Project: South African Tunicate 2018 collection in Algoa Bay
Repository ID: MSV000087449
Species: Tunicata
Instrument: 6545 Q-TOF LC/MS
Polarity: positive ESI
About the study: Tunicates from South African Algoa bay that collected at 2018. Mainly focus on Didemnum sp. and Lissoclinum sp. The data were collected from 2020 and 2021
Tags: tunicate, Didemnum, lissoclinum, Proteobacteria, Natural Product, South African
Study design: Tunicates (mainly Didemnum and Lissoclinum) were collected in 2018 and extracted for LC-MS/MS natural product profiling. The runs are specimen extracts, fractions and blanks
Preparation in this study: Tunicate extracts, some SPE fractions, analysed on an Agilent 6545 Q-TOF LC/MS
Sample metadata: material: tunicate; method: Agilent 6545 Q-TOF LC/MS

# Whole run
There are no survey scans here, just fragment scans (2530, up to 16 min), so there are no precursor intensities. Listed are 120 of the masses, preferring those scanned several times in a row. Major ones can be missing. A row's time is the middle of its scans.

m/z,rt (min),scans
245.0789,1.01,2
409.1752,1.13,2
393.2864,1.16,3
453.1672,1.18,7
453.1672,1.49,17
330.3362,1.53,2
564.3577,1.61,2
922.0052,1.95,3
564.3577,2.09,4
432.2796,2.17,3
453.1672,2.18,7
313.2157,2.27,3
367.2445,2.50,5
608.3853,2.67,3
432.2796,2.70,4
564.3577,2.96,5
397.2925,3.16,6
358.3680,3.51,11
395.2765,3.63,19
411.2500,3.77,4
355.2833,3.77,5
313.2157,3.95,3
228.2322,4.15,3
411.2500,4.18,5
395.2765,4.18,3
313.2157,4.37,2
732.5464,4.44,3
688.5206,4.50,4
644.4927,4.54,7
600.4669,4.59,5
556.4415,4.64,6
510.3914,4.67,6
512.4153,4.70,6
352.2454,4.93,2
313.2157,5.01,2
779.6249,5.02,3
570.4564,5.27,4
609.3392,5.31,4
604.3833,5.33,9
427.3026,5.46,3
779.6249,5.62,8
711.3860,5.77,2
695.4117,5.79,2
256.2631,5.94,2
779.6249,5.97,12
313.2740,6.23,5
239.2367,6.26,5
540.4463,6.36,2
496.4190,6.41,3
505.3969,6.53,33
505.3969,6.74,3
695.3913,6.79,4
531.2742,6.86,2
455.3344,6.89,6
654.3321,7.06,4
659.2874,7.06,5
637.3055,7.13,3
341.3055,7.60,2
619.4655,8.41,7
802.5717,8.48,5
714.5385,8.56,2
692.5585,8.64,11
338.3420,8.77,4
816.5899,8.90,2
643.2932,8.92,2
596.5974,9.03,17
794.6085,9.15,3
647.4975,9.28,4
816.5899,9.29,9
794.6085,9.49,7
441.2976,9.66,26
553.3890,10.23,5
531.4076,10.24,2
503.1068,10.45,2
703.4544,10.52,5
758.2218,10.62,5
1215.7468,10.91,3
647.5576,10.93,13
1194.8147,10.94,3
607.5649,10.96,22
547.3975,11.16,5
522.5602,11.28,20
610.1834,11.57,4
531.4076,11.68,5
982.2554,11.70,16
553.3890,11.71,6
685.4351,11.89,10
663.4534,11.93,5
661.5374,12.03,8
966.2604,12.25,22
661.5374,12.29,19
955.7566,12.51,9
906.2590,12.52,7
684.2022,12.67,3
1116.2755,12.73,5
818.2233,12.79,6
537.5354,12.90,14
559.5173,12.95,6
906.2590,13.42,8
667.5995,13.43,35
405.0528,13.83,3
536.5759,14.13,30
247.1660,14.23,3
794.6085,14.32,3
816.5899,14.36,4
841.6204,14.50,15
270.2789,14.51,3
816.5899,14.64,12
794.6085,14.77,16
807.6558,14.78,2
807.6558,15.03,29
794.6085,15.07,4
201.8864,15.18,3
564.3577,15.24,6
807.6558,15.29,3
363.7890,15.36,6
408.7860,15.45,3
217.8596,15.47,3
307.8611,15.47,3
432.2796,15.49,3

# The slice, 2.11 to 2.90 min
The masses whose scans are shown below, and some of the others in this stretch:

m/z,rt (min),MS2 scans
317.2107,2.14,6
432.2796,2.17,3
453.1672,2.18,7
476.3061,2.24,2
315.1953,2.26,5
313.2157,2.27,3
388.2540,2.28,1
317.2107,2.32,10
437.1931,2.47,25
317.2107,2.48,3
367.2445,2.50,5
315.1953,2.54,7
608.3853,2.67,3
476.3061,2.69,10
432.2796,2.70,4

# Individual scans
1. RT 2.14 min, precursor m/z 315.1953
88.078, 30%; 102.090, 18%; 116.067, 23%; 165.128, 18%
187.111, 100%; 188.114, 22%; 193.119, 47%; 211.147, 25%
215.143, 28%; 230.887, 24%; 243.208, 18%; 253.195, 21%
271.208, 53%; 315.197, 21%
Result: Assigned product ions: 253.195 C19H25+, 215.143 C15H19O+, 211.147 C16H19+, 187.111 C13H15O+, 165.128 C11H17O+. Likely formula C20H26O3 ([M+H]+, ion C20H27O3+).

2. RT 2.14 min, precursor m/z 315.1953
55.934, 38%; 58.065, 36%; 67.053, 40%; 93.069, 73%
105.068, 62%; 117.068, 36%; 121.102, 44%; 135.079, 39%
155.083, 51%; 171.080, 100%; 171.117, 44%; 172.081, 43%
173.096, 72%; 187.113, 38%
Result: Fragments: 171.080 C12H11O+, 93.069 C7H9+. Composition C20H27O3+; not identified further.

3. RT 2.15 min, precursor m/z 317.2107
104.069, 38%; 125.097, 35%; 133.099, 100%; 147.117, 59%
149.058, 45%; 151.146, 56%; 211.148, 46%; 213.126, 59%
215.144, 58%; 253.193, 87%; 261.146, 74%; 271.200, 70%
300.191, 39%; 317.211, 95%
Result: Fragment formulas: 215.144 C15H19O+, 211.148 C16H19+, 147.117 C11H15+, 125.097 C8H13O+. Likely formula C20H28O3 ([M+H]+, ion C20H29O3+).

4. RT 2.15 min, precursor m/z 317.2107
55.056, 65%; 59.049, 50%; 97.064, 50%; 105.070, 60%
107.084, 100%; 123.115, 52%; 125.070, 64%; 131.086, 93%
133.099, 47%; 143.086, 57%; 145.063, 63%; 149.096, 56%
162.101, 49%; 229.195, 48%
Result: Peaks explained: 229.195 C17H25+, 149.096 C10H13O+, 143.086 C11H11+, 105.070 C8H9+, 97.064 C6H9O+, 59.049 C3H7O+. Composition C20H29O3+; not identified further. Some main peaks are unassigned, so the spectrum may be mixed.

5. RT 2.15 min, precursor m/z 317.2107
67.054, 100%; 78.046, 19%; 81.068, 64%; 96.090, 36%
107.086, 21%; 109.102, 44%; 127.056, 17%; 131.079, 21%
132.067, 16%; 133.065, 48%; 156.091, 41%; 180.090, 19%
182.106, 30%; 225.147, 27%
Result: Peaks explained: 133.065 C9H9O+, 109.102 C8H13+, 67.054 C5H7+. Best ion formula, uncertain: C20H29O3+.

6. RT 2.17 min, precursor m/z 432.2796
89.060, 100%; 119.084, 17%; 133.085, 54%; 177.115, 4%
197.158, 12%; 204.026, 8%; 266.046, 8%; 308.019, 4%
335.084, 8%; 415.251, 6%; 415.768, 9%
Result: Likely Nonaethylene glycol, OCCOCCOCCOCCOCCOCCOCCOCCOCCO (C18H38O10, [M+NH4]+). Likely class: Organooxygen compounds. This scan alone may not settle the call.
Possible structures for C18H38O10 [M+NH4]+ (probability):
  Nonaethylene glycol, OCCOCCOCCOCCOCCOCCOCCOCCOCCO, p=0.72
  something else, p=0.28

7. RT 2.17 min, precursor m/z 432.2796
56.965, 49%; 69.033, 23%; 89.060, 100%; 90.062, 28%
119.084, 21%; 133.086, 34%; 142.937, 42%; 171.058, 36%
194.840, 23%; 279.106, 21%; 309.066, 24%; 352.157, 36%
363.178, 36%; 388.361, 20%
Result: Composition C18H42NO10+; not identified further. This scan alone may not settle the call. Some main peaks are unassigned, so the spectrum may be mixed.

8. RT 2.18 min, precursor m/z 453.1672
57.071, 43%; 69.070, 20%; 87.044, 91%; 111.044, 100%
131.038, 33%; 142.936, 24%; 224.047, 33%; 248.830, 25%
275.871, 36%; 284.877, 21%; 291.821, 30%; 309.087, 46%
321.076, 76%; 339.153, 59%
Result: Small ions: 87.044 C4H7O2+, 69.070 C5H9+.

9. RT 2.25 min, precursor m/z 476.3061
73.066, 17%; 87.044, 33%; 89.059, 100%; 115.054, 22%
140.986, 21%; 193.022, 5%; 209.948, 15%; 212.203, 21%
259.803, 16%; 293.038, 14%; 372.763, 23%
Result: Assigned product ions: 115.054 C9H7+, 89.059 C4H9O2+, 87.044 C4H7O2+. Likely decaethylene glycol, OCCOCCOCCOCCOCCOCCOCCOCCOCCOCCO (C20H42O11, [M+NH4]+).
Possible structures for C20H42O11 [M+NH4]+ (probability):
  decaethylene glycol, OCCOCCOCCOCCOCCOCCOCCOCCOCCOCCO, p=0.75
  something else, p=0.25

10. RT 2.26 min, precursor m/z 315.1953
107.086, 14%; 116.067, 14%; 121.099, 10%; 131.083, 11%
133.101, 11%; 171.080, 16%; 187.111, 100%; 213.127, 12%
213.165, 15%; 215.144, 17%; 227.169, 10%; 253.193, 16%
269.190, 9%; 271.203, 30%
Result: Composition C20H27O3+; not identified further. This scan alone may not settle the call.

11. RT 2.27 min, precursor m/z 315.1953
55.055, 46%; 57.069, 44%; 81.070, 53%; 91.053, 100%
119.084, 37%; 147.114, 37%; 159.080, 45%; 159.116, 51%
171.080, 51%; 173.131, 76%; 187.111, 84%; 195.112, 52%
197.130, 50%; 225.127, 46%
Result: Fragments: 187.111 C13H15O+, 81.070 C6H9+. Likely formula C20H26O3 ([M+H]+, ion C20H27O3+).

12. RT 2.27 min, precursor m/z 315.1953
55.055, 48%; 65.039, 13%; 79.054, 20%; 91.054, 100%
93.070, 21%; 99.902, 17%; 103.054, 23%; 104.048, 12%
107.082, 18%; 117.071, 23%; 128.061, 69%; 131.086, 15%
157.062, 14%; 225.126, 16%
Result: Peaks explained: 103.054 C8H7+, 91.054 C7H7+, 55.055 C4H7+. Composition C20H27O3+; not identified further.

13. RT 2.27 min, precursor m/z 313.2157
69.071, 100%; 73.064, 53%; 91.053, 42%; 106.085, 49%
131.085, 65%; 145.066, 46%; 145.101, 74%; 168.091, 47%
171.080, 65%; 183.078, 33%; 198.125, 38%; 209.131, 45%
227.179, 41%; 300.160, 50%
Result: Assigned ions: 145.101 C11H13+, 69.071 C5H9+. Likely formula C21H28O2 ([M+H]+, ion C21H29O2+).

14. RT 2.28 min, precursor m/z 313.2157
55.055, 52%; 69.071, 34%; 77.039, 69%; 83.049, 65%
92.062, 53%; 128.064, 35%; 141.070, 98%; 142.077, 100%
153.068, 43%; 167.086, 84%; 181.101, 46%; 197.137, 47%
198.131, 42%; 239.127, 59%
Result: Fragment formulas: 167.086 C13H11+, 141.070 C11H9+, 83.049 C5H7O+, 77.039 C6H5+. Composition C21H29O2+; not identified further.

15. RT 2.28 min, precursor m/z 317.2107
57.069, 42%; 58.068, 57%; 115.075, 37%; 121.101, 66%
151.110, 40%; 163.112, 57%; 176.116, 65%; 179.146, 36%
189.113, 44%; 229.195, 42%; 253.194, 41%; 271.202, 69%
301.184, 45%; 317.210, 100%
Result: Precursor loses CH2O2 + H2O to 253.194. Assigned ions: 253.194 C19H25+, 229.195 C17H25+, 163.112 C11H15O+, 121.101 C9H13+. Likely formula C20H28O3 ([M+H]+, ion C20H29O3+).

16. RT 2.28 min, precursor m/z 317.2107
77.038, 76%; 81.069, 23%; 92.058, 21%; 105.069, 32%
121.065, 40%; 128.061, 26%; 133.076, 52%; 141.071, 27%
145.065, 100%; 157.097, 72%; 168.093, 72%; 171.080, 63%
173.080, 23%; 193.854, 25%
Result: Assigned product ions: 145.065 C10H9O+, 77.038 C6H5+. Best ion formula, uncertain: C20H29O3+.
Possible structures for C20H28O3 [M+H]+ (probability):
  methandienone m, CC12C=CC(=O)C=C1C(O)CC1C2CCC2(C)C1CCC2(C)O, p=0.31
  CC12C=CC(=O)C=C1CC(O)C1C2CCC2(C)C1CCC2(C)O, p=0.18
  CC12C=CC(=O)C=C1CCC1C2C(O)CC2(C)C1CCC2(C)O, p=0.08
  CC1CC2C3CCC4=CC(=O)C=CC4(C)C3C(O)CC2(C)C1O, p=0.04
  something else, p=0.39

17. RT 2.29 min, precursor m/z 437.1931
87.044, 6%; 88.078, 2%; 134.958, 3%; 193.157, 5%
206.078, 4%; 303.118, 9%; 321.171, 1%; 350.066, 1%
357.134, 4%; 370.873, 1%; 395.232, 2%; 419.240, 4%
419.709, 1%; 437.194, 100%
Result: Best ion formula, uncertain: C24H30NaO6+. This scan alone may not settle the call.

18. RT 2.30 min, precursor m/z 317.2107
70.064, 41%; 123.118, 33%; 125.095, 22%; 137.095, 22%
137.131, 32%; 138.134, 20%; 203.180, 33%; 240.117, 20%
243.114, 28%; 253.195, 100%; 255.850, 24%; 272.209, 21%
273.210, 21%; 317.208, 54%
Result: Precursor loses CH2O2 + H2O to 253.195.

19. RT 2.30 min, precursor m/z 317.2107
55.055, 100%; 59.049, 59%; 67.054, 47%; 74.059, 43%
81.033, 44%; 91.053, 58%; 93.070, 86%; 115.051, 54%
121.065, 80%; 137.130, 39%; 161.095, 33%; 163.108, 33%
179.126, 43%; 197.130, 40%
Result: Fragment formulas: 121.065 C8H9O+, 93.070 C7H9+, 91.053 C7H7+, 67.054 C5H7+, 59.049 C3H7O+, 55.055 C4H7+. Composition C20H29O3+; not identified further.

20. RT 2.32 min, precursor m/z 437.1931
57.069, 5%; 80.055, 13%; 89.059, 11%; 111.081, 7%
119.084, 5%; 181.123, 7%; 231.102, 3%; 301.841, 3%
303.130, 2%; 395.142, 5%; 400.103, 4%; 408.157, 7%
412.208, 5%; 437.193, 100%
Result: Best ion formula, uncertain: C24H30NaO6+. This scan alone may not settle the call.

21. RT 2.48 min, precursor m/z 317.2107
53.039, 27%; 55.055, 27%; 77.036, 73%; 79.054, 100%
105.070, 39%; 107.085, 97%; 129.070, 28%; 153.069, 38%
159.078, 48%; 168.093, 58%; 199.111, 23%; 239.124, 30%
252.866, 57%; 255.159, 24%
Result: Fragment formulas: 107.085 C8H11+, 79.054 C6H7+. Composition C20H29O3+; not identified further.
Possible structures for C20H28O3 [M+H]+ (probability):
  CCOC1CC2C3COCC3(C)CCC2C2(C)C=CC(=O)C=C12, p=0.17
  Cinerin i, CC=CCC1=C(C)C(OC(=O)C2C(C=C(C)C)C2(C)C)CC1=O, p=0.07
  methandienone m, CC12C=CC(=O)C=C1C(O)CC1C2CCC2(C)C1CCC2(C)O, p=0.05
  CC1(O)CCC2C3CCC4=CC(=O)C=CC4(CO)C3CCC21C (in silico), p=0.03
  something else, p=0.68

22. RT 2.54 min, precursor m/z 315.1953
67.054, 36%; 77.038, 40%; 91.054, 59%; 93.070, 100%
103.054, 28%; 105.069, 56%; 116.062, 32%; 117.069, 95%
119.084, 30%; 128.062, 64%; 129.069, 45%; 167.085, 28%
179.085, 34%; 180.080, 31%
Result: Peaks explained: 117.069 C9H9+, 93.070 C7H9+. Composition C20H27O3+; not identified further.

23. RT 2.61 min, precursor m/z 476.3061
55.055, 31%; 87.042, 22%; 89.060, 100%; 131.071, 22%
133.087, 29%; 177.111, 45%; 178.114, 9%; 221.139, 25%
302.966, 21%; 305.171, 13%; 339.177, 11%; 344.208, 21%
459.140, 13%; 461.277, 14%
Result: Composition C20H46NO11+; not identified further.

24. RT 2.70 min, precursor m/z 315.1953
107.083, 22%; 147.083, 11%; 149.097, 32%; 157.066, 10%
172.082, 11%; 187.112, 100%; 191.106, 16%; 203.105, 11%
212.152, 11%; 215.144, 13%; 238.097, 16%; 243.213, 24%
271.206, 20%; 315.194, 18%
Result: Fragment formulas: 187.112 C13H15O+, 149.097 C10H13O+. Composition C20H27O3+; not identified further.

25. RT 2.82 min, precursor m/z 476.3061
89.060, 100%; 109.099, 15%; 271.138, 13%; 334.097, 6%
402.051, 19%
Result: Fragments: 271.138 C10H23O8+, 89.060 C4H9O2+. Likely decaethylene glycol, OCCOCCOCCOCCOCCOCCOCCOCCOCCOCCO (C20H42O11, [M+NH4]+).
Possible structures for C20H42O11 [M+NH4]+ (probability):
  decaethylene glycol, OCCOCCOCCOCCOCCOCCOCCOCCOCCOCCO, p=0.77
  something else, p=0.23

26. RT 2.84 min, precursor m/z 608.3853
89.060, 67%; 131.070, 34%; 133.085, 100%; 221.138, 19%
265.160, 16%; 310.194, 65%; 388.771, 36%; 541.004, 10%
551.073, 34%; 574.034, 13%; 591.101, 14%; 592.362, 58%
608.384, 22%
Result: Assigned ions: 133.085 C6H13O3+, 89.060 C4H9O2+. C26H54O14, seen as [M+NH4]+; assigned to HO-PEG13-OH, OCCOCCOCCOCCOCCOCCOCCOCCOCCOCCOCCOCCOCCO. Likely class: Organooxygen compounds.
Possible structures for C26H54O14 [M+NH4]+ (probability):
  HO-PEG13-OH, OCCOCCOCCOCCOCCOCCOCCOCCOCCOCCOCCOCCOCCO, p=0.95
  something else, p=0.05

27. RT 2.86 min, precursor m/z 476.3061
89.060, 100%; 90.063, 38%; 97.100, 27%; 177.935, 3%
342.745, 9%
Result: Assigned product ions: 97.100 C7H13+, 89.060 C4H9O2+. Tentatively decaethylene glycol, OCCOCCOCCOCCOCCOCCOCCOCCOCCOCCO (C20H42O11, [M+NH4]+). Likely class: Organooxygen compounds.
Possible structures for C20H42O11 [M+NH4]+ (probability):
  decaethylene glycol, OCCOCCOCCOCCOCCOCCOCCOCCOCCOCCO, p=0.65
  something else, p=0.35

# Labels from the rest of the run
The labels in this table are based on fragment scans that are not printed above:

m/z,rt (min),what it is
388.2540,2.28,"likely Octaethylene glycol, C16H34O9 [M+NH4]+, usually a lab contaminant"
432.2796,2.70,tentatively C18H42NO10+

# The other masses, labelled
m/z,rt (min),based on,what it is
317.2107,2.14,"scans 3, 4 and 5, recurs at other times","probably C20H28O3 [M+H]+ (perhaps background, or a peak's tail)"
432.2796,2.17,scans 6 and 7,"likely Nonaethylene glycol, C18H38O10 [M+NH4]+, usually a lab contaminant"
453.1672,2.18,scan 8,not assigned
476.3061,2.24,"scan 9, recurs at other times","likely decaethylene glycol, C20H42O11 [M+NH4]+, usually a lab contaminant (perhaps background, or a peak's tail)"
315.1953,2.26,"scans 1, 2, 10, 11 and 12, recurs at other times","probably C20H26O3 [M+H]+ (perhaps background, or a peak's tail)"
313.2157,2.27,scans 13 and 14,probably C21H28O2 [M+H]+
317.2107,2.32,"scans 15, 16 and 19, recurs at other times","probably C20H28O3 [M+H]+ (perhaps background, or a peak's tail)"
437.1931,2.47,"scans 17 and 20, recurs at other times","tentatively C24H30NaO6+ (perhaps background, or a peak's tail)"
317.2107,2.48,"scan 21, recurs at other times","C20H29O3+ (perhaps background, or a peak's tail)"
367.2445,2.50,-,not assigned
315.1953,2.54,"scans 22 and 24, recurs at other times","C20H27O3+ (perhaps background, or a peak's tail)"
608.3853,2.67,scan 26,"HO-PEG13-OH, C26H54O14 [M+NH4]+, usually a lab contaminant"
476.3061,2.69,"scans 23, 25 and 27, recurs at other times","likely decaethylene glycol, C20H42O11 [M+NH4]+, usually a lab contaminant (perhaps background, or a peak's tail)"